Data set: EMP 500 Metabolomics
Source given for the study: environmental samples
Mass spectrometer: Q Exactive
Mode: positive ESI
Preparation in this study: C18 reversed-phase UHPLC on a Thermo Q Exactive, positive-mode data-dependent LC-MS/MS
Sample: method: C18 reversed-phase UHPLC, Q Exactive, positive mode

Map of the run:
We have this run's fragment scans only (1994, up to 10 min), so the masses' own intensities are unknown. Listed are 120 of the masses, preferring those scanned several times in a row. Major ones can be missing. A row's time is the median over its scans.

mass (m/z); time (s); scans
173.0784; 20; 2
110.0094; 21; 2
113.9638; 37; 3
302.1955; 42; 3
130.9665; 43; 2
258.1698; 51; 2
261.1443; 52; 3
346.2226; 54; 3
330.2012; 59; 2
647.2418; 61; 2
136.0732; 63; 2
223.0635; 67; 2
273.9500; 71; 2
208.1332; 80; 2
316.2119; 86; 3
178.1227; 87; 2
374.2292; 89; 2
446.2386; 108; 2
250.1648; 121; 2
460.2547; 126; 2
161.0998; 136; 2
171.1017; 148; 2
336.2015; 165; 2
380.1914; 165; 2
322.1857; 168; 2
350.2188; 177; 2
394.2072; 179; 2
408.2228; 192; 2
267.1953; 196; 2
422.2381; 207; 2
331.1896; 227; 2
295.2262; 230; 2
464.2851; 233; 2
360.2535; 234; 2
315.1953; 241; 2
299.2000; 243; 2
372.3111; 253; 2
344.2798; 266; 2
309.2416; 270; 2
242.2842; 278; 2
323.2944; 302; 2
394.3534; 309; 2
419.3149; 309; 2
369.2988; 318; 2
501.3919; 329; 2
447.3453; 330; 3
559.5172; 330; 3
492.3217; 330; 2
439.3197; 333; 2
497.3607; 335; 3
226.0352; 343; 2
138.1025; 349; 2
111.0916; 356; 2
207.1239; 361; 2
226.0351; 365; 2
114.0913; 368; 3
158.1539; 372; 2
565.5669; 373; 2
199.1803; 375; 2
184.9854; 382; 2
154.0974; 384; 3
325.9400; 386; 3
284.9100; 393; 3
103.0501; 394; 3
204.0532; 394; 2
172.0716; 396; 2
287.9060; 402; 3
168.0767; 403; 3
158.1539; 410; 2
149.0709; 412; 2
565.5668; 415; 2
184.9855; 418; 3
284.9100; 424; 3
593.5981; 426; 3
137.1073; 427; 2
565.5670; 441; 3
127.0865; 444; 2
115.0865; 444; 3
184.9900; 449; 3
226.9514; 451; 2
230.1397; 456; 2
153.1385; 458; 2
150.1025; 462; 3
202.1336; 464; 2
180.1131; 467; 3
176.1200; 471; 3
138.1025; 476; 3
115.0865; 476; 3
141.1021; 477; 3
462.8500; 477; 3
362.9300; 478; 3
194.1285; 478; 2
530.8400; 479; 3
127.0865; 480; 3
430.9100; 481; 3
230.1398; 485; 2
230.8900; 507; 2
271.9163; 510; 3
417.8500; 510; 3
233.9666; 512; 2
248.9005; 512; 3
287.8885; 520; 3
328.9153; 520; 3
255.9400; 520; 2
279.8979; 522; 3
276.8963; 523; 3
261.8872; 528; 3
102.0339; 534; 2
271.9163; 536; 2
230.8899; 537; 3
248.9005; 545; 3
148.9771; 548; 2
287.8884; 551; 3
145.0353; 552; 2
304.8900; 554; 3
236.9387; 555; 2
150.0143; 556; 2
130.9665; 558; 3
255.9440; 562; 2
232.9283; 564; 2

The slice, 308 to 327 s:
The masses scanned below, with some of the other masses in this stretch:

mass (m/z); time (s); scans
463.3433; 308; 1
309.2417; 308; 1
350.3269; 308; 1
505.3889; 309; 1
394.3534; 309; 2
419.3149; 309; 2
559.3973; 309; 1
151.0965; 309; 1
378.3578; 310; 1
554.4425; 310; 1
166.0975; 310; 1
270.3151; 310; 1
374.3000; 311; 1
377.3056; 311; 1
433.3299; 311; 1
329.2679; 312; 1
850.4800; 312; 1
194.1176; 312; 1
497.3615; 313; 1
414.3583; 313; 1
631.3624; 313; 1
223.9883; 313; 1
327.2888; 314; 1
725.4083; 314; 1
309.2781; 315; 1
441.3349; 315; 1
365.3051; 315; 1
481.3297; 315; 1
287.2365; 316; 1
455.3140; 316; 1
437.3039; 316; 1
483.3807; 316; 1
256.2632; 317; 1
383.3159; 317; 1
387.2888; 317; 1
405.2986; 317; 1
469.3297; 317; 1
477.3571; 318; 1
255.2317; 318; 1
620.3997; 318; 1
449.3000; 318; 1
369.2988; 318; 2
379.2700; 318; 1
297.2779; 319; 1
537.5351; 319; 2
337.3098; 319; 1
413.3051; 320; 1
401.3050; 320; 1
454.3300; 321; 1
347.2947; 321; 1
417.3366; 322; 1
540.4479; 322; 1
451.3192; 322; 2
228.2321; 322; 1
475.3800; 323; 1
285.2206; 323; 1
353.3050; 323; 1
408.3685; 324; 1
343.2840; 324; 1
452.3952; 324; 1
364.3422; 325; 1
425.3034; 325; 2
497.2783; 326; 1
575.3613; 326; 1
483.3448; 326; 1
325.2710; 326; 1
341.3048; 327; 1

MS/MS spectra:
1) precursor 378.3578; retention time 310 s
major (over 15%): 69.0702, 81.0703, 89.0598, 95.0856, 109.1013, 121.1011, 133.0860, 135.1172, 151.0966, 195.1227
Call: Tentative composition C21H48NO4+. A better scan would help confirm this.
Structure candidates for C21H44O4 [M+NH4]+, most likely first: 2-[2-(2-pentadecoxyethoxy)ethoxy]ethanol, CCCCCCCCCCCCCCCOCCOCCOCCO (0.24) | 1-[2-[2-(2-heptoxyethoxy)ethoxy]ethoxy]octane, CCCCCCCCOCCOCCOCCOCCCCCCC (0.05) | not listed (0.71)
Peak assignments: m/z 69.0702 C5H9+ | m/z 81.0703 C6H9+ | m/z 95.0856 C7H11+ | m/z 109.1013 C8H13+ | m/z 121.1011 C9H13+ | m/z 135.1172 C10H15+ | m/z 151.0966 C6H15O4+

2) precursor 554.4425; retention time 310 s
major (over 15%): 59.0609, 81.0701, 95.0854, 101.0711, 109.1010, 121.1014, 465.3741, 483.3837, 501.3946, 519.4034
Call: Tentative composition C32H60NO6+. A better scan would help confirm this.
Peak assignments: m/z 81.0701 C6H9+ | m/z 95.0854 C7H11+ | m/z 109.1010 C8H13+ | m/z 121.1014 C9H13+ | m/z 465.3741 C32H49O2+ | m/z 483.3837 C32H51O3+ | m/z 501.3946 C32H53O4+ | m/z 519.4034 C32H55O5+

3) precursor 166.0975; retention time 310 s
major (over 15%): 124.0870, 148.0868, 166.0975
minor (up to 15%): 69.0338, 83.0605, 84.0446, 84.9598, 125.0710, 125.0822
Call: Likely formula C8H11N3O ([M+H]+, ion C8H12N3O+).
Structure candidates for C8H11N3O [M+H]+, most likely first: N-(2,5-dimethylpyrimidin-4-yl)acetamide, CC(=O)Nc1nc(C)ncc1C (in silico) (0.09) | CC(=O)Nc1cnc(C)nc1C (in silico) (0.04) | CC(=O)Nc1nc(C)cnc1C (in silico) (0.04) | not listed (0.83)
Peak assignments: m/z 69.0338 C4H5O+ | m/z 83.0605 C4H7N2+ | m/z 84.0446 C4H6NO+ | m/z 124.0870 C6H10N3+ | m/z 125.0710 C6H9N2O+ | m/z 148.0868 C8H10N3+ | m/z 166.0975 C8H12N3O+ (precursor)

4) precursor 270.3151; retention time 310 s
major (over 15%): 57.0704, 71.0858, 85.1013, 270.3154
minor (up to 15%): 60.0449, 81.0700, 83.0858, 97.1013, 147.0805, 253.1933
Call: Ion formula C18H40N+; adduct and structure open.
Peak assignments: m/z 57.0704 C4H9+ | m/z 71.0858 C5H11+ | m/z 83.0858 C6H11+ | m/z 85.1013 C6H13+ | m/z 97.1013 C7H13+ | m/z 270.3154 C18H40N+ (precursor)

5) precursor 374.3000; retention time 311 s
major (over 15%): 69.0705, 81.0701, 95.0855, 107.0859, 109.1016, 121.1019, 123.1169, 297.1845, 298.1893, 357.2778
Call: Fragments with one fitting formula: 123.1169 C9H15+, 121.1019 C9H13+, 109.1016 C8H13+, 107.0859 C8H11+, 95.0855 C7H11+, 81.0701 C6H9+, 69.0705 C5H9+. No formula scored well. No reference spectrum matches.

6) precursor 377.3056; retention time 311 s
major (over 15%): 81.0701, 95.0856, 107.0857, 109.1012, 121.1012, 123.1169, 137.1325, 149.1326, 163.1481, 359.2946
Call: Likely formula C24H40O3 ([M+H]+, ion C24H41O3+).
Structure candidates for C24H40O3 [M+H]+, most likely first: CC(=CC=CC(C)C(=O)O)CCC1(O)C(C)CCC2C(C)(C)CCCC21C (0.08) | CCC1(C)CCC2C(C)(CC)C(C)CCC2(C)C1CC=C1C(=O)OCC1O (0.07) | COC1=C(OC)C(O)C(CC=C(C)CCC=C(C)CCC=C(C)C)C(C)C1 (0.04) | not listed (0.81)
Peak assignments: m/z 81.0701 C6H9+ | m/z 95.0856 C7H11+ | m/z 107.0857 C8H11+ | m/z 109.1012 C8H13+ | m/z 121.1012 C9H13+ | m/z 123.1169 C9H15+ | m/z 137.1325 C10H17+ | m/z 149.1326 C11H17+ | m/z 163.1481 C12H19+ | m/z 359.2946 C24H39O2+

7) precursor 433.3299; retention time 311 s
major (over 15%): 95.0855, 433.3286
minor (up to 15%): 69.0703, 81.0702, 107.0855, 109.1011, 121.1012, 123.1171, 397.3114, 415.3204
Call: Ion formula C27H45O4+; adduct and structure open.
Peak assignments: m/z 69.0703 C5H9+ | m/z 81.0702 C6H9+ | m/z 95.0855 C7H11+ | m/z 107.0855 C8H11+ | m/z 109.1011 C8H13+ | m/z 121.1012 C9H13+ | m/z 123.1171 C9H15+ | m/z 397.3114 C27H41O2+ | m/z 415.3204 C27H43O3+ | m/z 433.3286 C27H45O4+ (precursor)

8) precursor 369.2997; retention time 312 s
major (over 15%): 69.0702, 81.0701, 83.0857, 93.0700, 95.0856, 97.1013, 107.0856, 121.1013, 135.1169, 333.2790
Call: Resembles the [M+H]+ spectrum of FA 18:2 (m/z 281.2475); the precursor differs by +C4H8O2. That gives C22H40O4 ([M+H]+). The scaffold is a hypothesis.
Peak assignments: m/z 69.0702 C5H9+ | m/z 81.0701 C6H9+ | m/z 83.0857 C6H11+ | m/z 93.0700 C7H9+ | m/z 95.0856 C7H11+ | m/z 97.1013 C7H13+ | m/z 107.0856 C8H11+ | m/z 121.1013 C9H13+ | m/z 135.1169 C10H15+ | m/z 333.2790 C22H37O2+

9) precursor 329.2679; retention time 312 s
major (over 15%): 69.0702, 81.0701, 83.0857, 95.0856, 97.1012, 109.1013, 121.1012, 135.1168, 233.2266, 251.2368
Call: Level 3: C19H36O4 | [M+H]+ | MG 16:1 or isomer.
Peak assignments: m/z 69.0702 C5H9+ | m/z 81.0701 C6H9+ | m/z 83.0857 C6H11+ | m/z 95.0856 C7H11+ | m/z 97.1012 C7H13+ | m/z 109.1013 C8H13+ | m/z 121.1012 C9H13+ | m/z 135.1168 C10H15+

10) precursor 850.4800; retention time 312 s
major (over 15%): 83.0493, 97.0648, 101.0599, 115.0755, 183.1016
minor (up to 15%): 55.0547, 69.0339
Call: Fragments with one fitting formula: 69.0339 C4H5O+, 55.0547 C4H7+. No formula scored well. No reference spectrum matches.

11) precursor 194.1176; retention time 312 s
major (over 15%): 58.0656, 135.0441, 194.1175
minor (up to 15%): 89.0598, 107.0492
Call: Likely formula C11H16NO2 ([M]+, ion C11H16NO2+).
Structure candidates for C11H16NO2 [M]+, most likely first: (4-carboxyphenyl)methyl-trimethylazanium, C[N+](C)(C)Cc1ccc(C(=O)O)cc1 (0.57) | (3-carboxyphenyl)methyl-trimethylazanium, C[N+](C)(C)Cc1cccc(C(=O)O)c1 (0.06) | not listed (0.37)
Peak assignments: m/z 58.0656 C3H8N+ | m/z 107.0492 C7H7O+ | m/z 135.0441 C8H7O2+ | m/z 194.1175 C11H16NO2+ (precursor)

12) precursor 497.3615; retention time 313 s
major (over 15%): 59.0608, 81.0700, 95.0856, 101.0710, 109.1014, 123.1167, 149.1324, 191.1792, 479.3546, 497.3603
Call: Tentative composition C30H50NaO4+. This ion alone may not settle the call.
Peak assignments: m/z 81.0700 C6H9+ | m/z 95.0856 C7H11+ | m/z 109.1014 C8H13+ | m/z 123.1167 C9H15+ | m/z 149.1324 C11H17+ | m/z 191.1792 C14H23+ | m/z 497.3603 C30H50NaO4+ (precursor)

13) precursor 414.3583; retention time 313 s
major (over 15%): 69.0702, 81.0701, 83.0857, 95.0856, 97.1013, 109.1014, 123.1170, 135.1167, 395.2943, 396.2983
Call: Likely formula C24H44O4 ([M+NH4]+, ion C24H48NO4+).
Peak assignments: m/z 69.0702 C5H9+ | m/z 81.0701 C6H9+ | m/z 83.0857 C6H11+ | m/z 95.0856 C7H11+ | m/z 97.1013 C7H13+ | m/z 109.1014 C8H13+ | m/z 123.1170 C9H15+ | m/z 135.1167 C10H15+

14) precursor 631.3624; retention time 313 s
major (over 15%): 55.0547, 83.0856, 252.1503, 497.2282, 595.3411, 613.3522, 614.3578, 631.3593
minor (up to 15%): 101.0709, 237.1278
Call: Losses from the precursor: H2O to 613.3522, 2 H2O to 595.3411. Fragments with one fitting formula: 101.0709 C4H9N2O+, 83.0856 C6H11+, 55.0547 C4H7+. No formula scored well. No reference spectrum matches.

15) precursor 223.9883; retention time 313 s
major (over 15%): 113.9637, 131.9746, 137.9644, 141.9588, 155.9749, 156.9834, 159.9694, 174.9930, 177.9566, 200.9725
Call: Reads as inorganic or metal-containing ion.

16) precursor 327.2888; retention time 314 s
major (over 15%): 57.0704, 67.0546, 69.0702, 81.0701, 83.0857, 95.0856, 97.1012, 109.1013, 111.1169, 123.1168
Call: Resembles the [M+H-H2O]+ spectrum of MG 18:1 (m/z 339.2894); the precursor differs by -C. That gives C20H39O3+. Treat the relationship as a lead only.
Peak assignments: m/z 57.0704 C4H9+ | m/z 67.0546 C5H7+ | m/z 69.0702 C5H9+ | m/z 81.0701 C6H9+ | m/z 83.0857 C6H11+ | m/z 95.0856 C7H11+ | m/z 97.1012 C7H13+ | m/z 109.1013 C8H13+ | m/z 111.1169 C8H15+ | m/z 123.1168 C9H15+

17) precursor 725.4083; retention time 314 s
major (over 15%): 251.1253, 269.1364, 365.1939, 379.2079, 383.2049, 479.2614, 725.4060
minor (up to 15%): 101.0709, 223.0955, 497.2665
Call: Likely formula C36H62O13 ([M+Na]+, ion C36H62NaO13+).
Peak assignments: m/z 251.1253 C12H20NaO4+ | m/z 269.1364 C12H22NaO5+ | m/z 479.2614 C24H40NaO8+ | m/z 725.4060 C36H62NaO13+ (precursor)

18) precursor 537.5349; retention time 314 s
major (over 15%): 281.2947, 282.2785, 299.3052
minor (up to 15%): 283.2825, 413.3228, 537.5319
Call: Tentatively N-[2-(hexadecanoylamino)ethyl]hexadecanamide, CCCCCCCCCCCCCCCC(=O)NCCNC(=O)CCCCCCCCCCCCCCC or a related isomer (C34H68N2O2, [M+H]+).
Peak assignments: m/z 281.2947 C18H37N2+ | m/z 282.2785 C18H36NO+ | m/z 299.3052 C18H39N2O+ | m/z 537.5319 C34H69N2O2+ (precursor)

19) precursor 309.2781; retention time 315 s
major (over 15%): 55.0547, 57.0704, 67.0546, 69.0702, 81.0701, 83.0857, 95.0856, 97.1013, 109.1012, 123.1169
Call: Ion formula C20H37O2+; adduct and structure open. Class: Fatty Acyls.
Peak assignments: m/z 55.0547 C4H7+ | m/z 57.0704 C4H9+ | m/z 67.0546 C5H7+ | m/z 69.0702 C5H9+ | m/z 81.0701 C6H9+ | m/z 83.0857 C6H11+ | m/z 95.0856 C7H11+ | m/z 97.1013 C7H13+ | m/z 109.1012 C8H13+ | m/z 123.1169 C9H15+

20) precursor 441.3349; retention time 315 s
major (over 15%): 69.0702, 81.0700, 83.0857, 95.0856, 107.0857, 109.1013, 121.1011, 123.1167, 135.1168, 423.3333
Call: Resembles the [M+H-H2O]+ spectrum of enoxolone (CC1(C(=O)O)CCC2(C)CCC3(C)C(=CC(=O)C4C5(C)CCC(O)C(C)(C)C5CCC43C)C2C1, m/z 453.3363); the precursor differs by -C. That gives C29H45O3+. Treat the relationship as a lead only.
Peak assignments: m/z 69.0702 C5H9+ | m/z 81.0700 C6H9+ | m/z 83.0857 C6H11+ | m/z 95.0856 C7H11+ | m/z 107.0857 C8H11+ | m/z 109.1013 C8H13+ | m/z 121.1011 C9H13+ | m/z 123.1167 C9H15+ | m/z 135.1168 C10H15+

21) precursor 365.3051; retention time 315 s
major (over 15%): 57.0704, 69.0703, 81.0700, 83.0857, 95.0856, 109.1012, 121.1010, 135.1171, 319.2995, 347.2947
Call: Ion formula C23H41O3+; adduct and structure open.
Peak assignments: m/z 57.0704 C4H9+ | m/z 69.0703 C5H9+ | m/z 81.0700 C6H9+ | m/z 83.0857 C6H11+ | m/z 95.0856 C7H11+ | m/z 109.1012 C8H13+ | m/z 121.1010 C9H13+ | m/z 135.1171 C10H15+ | m/z 319.2995 C22H39O+ | m/z 347.2947 C23H39O2+

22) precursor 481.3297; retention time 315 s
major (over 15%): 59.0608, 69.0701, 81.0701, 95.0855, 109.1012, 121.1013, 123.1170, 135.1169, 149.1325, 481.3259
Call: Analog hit: enoxolone | CC1(C(=O)O)CCC2(C)CCC3(C)C(=CC(=O)C4C5(C)CCC(O)C(C)(C)C5CCC43C)C2C1 | [M+H-H2O]+ | delta +27.9949 | +CO. That gives C31H45O4+. The link is tentative.
Peak assignments: m/z 69.0701 C5H9+ | m/z 81.0701 C6H9+ | m/z 95.0855 C7H11+ | m/z 109.1012 C8H13+ | m/z 121.1013 C9H13+ | m/z 123.1170 C9H15+ | m/z 135.1169 C10H15+ | m/z 149.1325 C11H17+

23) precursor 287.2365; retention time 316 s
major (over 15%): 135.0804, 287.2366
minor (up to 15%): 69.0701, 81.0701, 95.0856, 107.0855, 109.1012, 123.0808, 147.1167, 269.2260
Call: Ion formula C20H31O+; adduct and structure open.
Peak assignments: m/z 69.0701 C5H9+ | m/z 81.0701 C6H9+ | m/z 95.0856 C7H11+ | m/z 107.0855 C8H11+ | m/z 109.1012 C8H13+ | m/z 123.0808 C8H11O+ | m/z 135.0804 C9H11O+ | m/z 147.1167 C11H15+ | m/z 269.2260 C20H29+ | m/z 287.2366 C20H31O+ (precursor)

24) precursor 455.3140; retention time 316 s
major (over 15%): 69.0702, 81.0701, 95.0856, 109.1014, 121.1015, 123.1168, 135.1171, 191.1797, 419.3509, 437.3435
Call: Fragments with one fitting formula: 135.1171 C10H15+, 123.1168 C9H15+, 121.1015 C9H13+, 109.1014 C8H13+, 95.0856 C7H11+, 81.0701 C6H9+, 69.0702 C5H9+. Ranked ion formulas (unconfirmed): C29H43O4+ 0.17. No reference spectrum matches. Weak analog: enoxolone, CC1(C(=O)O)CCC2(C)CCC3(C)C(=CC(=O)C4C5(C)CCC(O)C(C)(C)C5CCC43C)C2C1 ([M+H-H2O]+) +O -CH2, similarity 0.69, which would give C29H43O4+.

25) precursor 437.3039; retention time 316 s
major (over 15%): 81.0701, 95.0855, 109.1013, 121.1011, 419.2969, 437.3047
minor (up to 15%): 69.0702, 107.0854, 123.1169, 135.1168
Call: Tentative composition C29H41O3+.
Peak assignments: m/z 69.0702 C5H9+ | m/z 81.0701 C6H9+ | m/z 95.0855 C7H11+ | m/z 107.0854 C8H11+ | m/z 109.1013 C8H13+ | m/z 121.1011 C9H13+ | m/z 123.1169 C9H15+ | m/z 135.1168 C10H15+ | m/z 419.2969 C29H39O2+ | m/z 437.3047 C29H41O3+ (precursor)

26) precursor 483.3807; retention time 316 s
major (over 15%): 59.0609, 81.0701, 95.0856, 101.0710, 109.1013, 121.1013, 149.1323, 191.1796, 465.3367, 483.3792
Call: Fragments with one fitting formula: 149.1323 C11H17+, 121.1013 C9H13+, 109.1013 C8H13+, 101.0710 C4H9N2O+, 95.0856 C7H11+, 81.0701 C6H9+, 59.0609 C2H7N2+. Ranked ion formulas (unconfirmed): C27H51N2O5+ 0.16. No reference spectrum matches.

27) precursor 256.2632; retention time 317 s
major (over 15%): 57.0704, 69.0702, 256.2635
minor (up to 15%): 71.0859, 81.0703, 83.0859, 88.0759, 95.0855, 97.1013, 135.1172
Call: Ion formula C16H34NO+; adduct and structure open.
Peak assignments: m/z 57.0704 C4H9+ | m/z 69.0702 C5H9+ | m/z 71.0859 C5H11+ | m/z 81.0703 C6H9+ | m/z 83.0859 C6H11+ | m/z 88.0759 C4H10NO+ | m/z 95.0855 C7H11+ | m/z 97.1013 C7H13+ | m/z 135.1172 C10H15+ | m/z 256.2635 C16H34NO+ (precursor)

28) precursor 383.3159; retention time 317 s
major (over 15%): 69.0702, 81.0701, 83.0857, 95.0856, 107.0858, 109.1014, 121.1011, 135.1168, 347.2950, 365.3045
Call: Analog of Acaranoic acid (CCCCCCCCCCC1CC(C(=O)O)C(C)C(=O)O1); mass difference +84.0939, +C6H12. Likely C23H42O4, observed as [M+H]+. Likely change: C6H12 more (longer chain). The link is tentative.
Peak assignments: m/z 69.0702 C5H9+ | m/z 81.0701 C6H9+ | m/z 83.0857 C6H11+ | m/z 95.0856 C7H11+ | m/z 107.0858 C8H11+ | m/z 109.1014 C8H13+ | m/z 121.1011 C9H13+ | m/z 135.1168 C10H15+ | m/z 347.2950 C23H39O2+ | m/z 365.3045 C23H41O3+

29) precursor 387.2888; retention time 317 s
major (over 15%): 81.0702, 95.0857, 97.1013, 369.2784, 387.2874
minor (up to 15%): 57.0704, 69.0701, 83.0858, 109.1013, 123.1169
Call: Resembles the [M+H]+ spectrum of FA 18:1 (m/z 283.2632); the precursor differs by +C7H4O. That gives C25H38O3 ([M+H]+). The link is tentative.
Peak assignments: m/z 57.0704 C4H9+ | m/z 69.0701 C5H9+ | m/z 81.0702 C6H9+ | m/z 83.0858 C6H11+ | m/z 95.0857 C7H11+ | m/z 97.1013 C7H13+ | m/z 109.1013 C8H13+ | m/z 123.1169 C9H15+ | m/z 369.2784 C25H37O2+ | m/z 387.2874 C25H39O3+ (precursor)

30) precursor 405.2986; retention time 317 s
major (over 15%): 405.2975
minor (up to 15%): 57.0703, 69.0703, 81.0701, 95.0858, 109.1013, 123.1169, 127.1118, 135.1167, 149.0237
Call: Comes out with scan 28, and together they fit one molecule, C23H42O4, as [M+H]+ there and [M+Na]+ here. So this ion is probably C23H42NaO4+.
Peak assignments: m/z 57.0703 C4H9+ | m/z 69.0703 C5H9+ | m/z 81.0701 C6H9+ | m/z 95.0858 C7H11+ | m/z 109.1013 C8H13+ | m/z 123.1169 C9H15+ | m/z 127.1118 C8H15O+ | m/z 135.1167 C10H15+ | m/z 405.2975 C23H42NaO4+ (precursor)

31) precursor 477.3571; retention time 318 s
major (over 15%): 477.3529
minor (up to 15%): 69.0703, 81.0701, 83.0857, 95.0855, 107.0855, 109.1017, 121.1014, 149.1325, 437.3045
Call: Fragments with one fitting formula: 149.1325 C11H17+, 121.1014 C9H13+, 109.1017 C8H13+, 107.0855 C8H11+, 95.0855 C7H11+, 83.0857 C6H11+, 81.0701 C6H9+, 69.0703 C5H9+. No formula scored well. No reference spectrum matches.

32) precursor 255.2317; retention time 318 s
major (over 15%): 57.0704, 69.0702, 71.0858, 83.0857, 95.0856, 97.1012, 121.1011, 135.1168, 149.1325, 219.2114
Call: Ion formula C16H31O2+; adduct and structure open.
Peak assignments: m/z 57.0704 C4H9+ | m/z 69.0702 C5H9+ | m/z 71.0858 C5H11+ | m/z 83.0857 C6H11+ | m/z 95.0856 C7H11+ | m/z 97.1012 C7H13+ | m/z 121.1011 C9H13+ | m/z 135.1168 C10H15+ | m/z 219.2114 C16H27+

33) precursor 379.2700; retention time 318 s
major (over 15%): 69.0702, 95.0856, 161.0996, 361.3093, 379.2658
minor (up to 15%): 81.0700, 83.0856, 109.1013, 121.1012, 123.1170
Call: Fragments with one fitting formula: 123.1170 C9H15+, 121.1012 C9H13+, 109.1013 C8H13+, 95.0856 C7H11+, 83.0856 C6H11+, 81.0700 C6H9+, 69.0702 C5H9+. Ranked ion formulas (unconfirmed): C20H43O2S2+ 0.20. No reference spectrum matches.

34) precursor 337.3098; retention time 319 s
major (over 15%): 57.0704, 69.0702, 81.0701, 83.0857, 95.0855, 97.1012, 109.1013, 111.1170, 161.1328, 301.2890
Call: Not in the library, but it fragments like FA 18:2 offset by +56.0626 = +C4H8. That gives C22H40O2 ([M+H]+). Likely change: C4H8 more (longer chain).
Peak assignments: m/z 57.0704 C4H9+ | m/z 69.0702 C5H9+ | m/z 81.0701 C6H9+ | m/z 83.0857 C6H11+ | m/z 95.0855 C7H11+ | m/z 97.1012 C7H13+ | m/z 109.1013 C8H13+ | m/z 111.1170 C8H15+ | m/z 161.1328 C12H17+ | m/z 301.2890 C22H37+

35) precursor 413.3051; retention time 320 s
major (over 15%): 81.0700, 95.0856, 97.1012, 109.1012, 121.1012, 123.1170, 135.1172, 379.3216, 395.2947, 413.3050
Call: Ion formula C27H41O3+; adduct and structure open.
Peak assignments: m/z 81.0700 C6H9+ | m/z 95.0856 C7H11+ | m/z 97.1012 C7H13+ | m/z 109.1012 C8H13+ | m/z 121.1012 C9H13+ | m/z 123.1170 C9H15+ | m/z 135.1172 C10H15+ | m/z 395.2947 C27H39O2+ | m/z 413.3050 C27H41O3+ (precursor)

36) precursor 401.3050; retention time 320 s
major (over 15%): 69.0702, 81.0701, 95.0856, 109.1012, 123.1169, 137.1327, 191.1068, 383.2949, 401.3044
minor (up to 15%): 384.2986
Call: Ion formula C26H41O3+; adduct and structure open.
Peak assignments: m/z 69.0702 C5H9+ | m/z 81.0701 C6H9+ | m/z 95.0856 C7H11+ | m/z 109.1012 C8H13+ | m/z 123.1169 C9H15+ | m/z 137.1327 C10H17+ | m/z 191.1068 C12H15O2+ | m/z 383.2949 C26H39O2+ | m/z 401.3044 C26H41O3+ (precursor)

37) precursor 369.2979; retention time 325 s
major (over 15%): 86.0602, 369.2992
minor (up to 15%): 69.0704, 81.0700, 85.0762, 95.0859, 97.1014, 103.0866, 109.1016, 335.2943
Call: Tentative composition C22H41O4+. A better scan would help confirm this.

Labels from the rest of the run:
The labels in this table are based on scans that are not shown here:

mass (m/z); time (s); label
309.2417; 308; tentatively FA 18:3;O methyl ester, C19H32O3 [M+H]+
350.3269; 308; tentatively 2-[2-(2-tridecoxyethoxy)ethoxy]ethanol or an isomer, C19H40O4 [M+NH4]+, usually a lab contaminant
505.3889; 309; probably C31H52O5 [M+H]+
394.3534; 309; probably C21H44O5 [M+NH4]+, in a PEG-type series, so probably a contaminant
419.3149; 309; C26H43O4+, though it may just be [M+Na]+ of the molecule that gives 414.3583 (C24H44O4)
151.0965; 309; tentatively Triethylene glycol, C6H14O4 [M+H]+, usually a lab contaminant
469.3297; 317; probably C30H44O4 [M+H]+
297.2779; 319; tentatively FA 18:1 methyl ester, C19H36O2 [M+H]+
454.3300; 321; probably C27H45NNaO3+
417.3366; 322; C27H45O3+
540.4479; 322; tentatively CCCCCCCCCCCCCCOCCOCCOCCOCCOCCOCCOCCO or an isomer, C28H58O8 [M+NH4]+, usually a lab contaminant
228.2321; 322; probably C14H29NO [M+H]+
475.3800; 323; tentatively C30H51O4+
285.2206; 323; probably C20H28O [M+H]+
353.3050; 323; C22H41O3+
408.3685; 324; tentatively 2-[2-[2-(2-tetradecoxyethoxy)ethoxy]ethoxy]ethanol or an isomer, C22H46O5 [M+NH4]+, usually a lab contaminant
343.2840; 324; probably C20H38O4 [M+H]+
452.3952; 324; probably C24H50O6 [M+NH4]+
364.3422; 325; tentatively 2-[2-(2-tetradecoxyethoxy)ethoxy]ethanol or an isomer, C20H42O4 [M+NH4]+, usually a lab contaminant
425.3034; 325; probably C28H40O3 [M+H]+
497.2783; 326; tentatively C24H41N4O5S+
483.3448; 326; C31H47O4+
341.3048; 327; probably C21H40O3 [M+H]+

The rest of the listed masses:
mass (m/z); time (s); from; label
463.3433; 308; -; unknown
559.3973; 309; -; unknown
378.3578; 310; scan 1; tentatively C21H48NO4+
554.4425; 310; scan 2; tentatively C32H60NO6+
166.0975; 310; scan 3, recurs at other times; probably C8H11N3O [M+H]+ (perhaps background, or a peak's tail)
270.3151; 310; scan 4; C18H40N+
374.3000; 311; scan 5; unknown
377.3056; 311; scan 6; probably C24H40O3 [M+H]+
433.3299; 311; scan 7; C27H45O4+
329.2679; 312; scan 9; tentatively MG 16:1 or an isomer, C19H36O4 [M+H]+
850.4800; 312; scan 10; unknown
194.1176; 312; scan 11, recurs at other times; probably C11H16NO2 [M]+ (perhaps background, or a peak's tail)
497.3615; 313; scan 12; tentatively C30H50NaO4+
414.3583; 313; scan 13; probably C24H44O4 [M+NH4]+
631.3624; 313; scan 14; unknown
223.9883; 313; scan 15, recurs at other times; probably an inorganic or metal-containing ion (perhaps background, or a peak's tail)
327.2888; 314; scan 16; C20H39O3+
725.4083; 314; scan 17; probably C36H62O13 [M+Na]+
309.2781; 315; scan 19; C20H37O2+
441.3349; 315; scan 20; C29H45O3+
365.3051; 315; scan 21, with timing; probably [M+H-H2O]+ of the molecule that gives 383.3159 (C23H42O4)
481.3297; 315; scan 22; C31H45O4+
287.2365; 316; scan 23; C20H31O+
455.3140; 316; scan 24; unknown
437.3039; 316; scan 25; tentatively C29H41O3+
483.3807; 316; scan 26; unknown
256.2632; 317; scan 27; C16H34NO+
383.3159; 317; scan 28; probably C23H42O4 [M+H]+
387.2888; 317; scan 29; probably C25H38O3 [M+H]+
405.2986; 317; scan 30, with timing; probably [M+Na]+ of the molecule that gives 383.3159 (C23H42O4)
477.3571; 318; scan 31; unknown
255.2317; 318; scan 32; C16H31O2+
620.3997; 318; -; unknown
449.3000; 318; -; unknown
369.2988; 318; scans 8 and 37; probably C22H40O4 [M+H]+
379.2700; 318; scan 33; unknown
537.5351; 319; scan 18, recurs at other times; tentatively N-[2-(hexadecanoylamino)ethyl]hexadecanamide or an isomer, C34H68N2O2 [M+H]+, usually a lab contaminant (perhaps background, or a peak's tail)
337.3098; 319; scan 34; probably C22H40O2 [M+H]+
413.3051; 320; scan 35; C27H41O3+
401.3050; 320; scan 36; C26H41O3+
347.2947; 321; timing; probably [M+H-2H2O]+ of the molecule that gives 383.3159 (C23H42O4)
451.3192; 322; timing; probably [M+H-H2O]+ of the molecule that gives 469.3297 (C30H44O4)
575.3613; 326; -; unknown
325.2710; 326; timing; probably [M+H-H2O]+ of the molecule that gives 343.2840 (C20H38O4)

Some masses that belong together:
- At 317 s, 4 masses probably come from one molecule, C23H42O4: 383.3159 [M+H]+, 405.2986 [M+Na]+, 365.3051 [M+H-H2O]+ and 347.2947 [M+H-2H2O]+.
- At 317 s, 2 masses probably come from one molecule, C30H44O4: 469.3297 [M+H]+ and 451.3192 [M+H-H2O]+.
- At 324 s, 2 masses probably come from one molecule, C20H38O4: 343.2840 [M+H]+ and 325.2710 [M+H-H2O]+.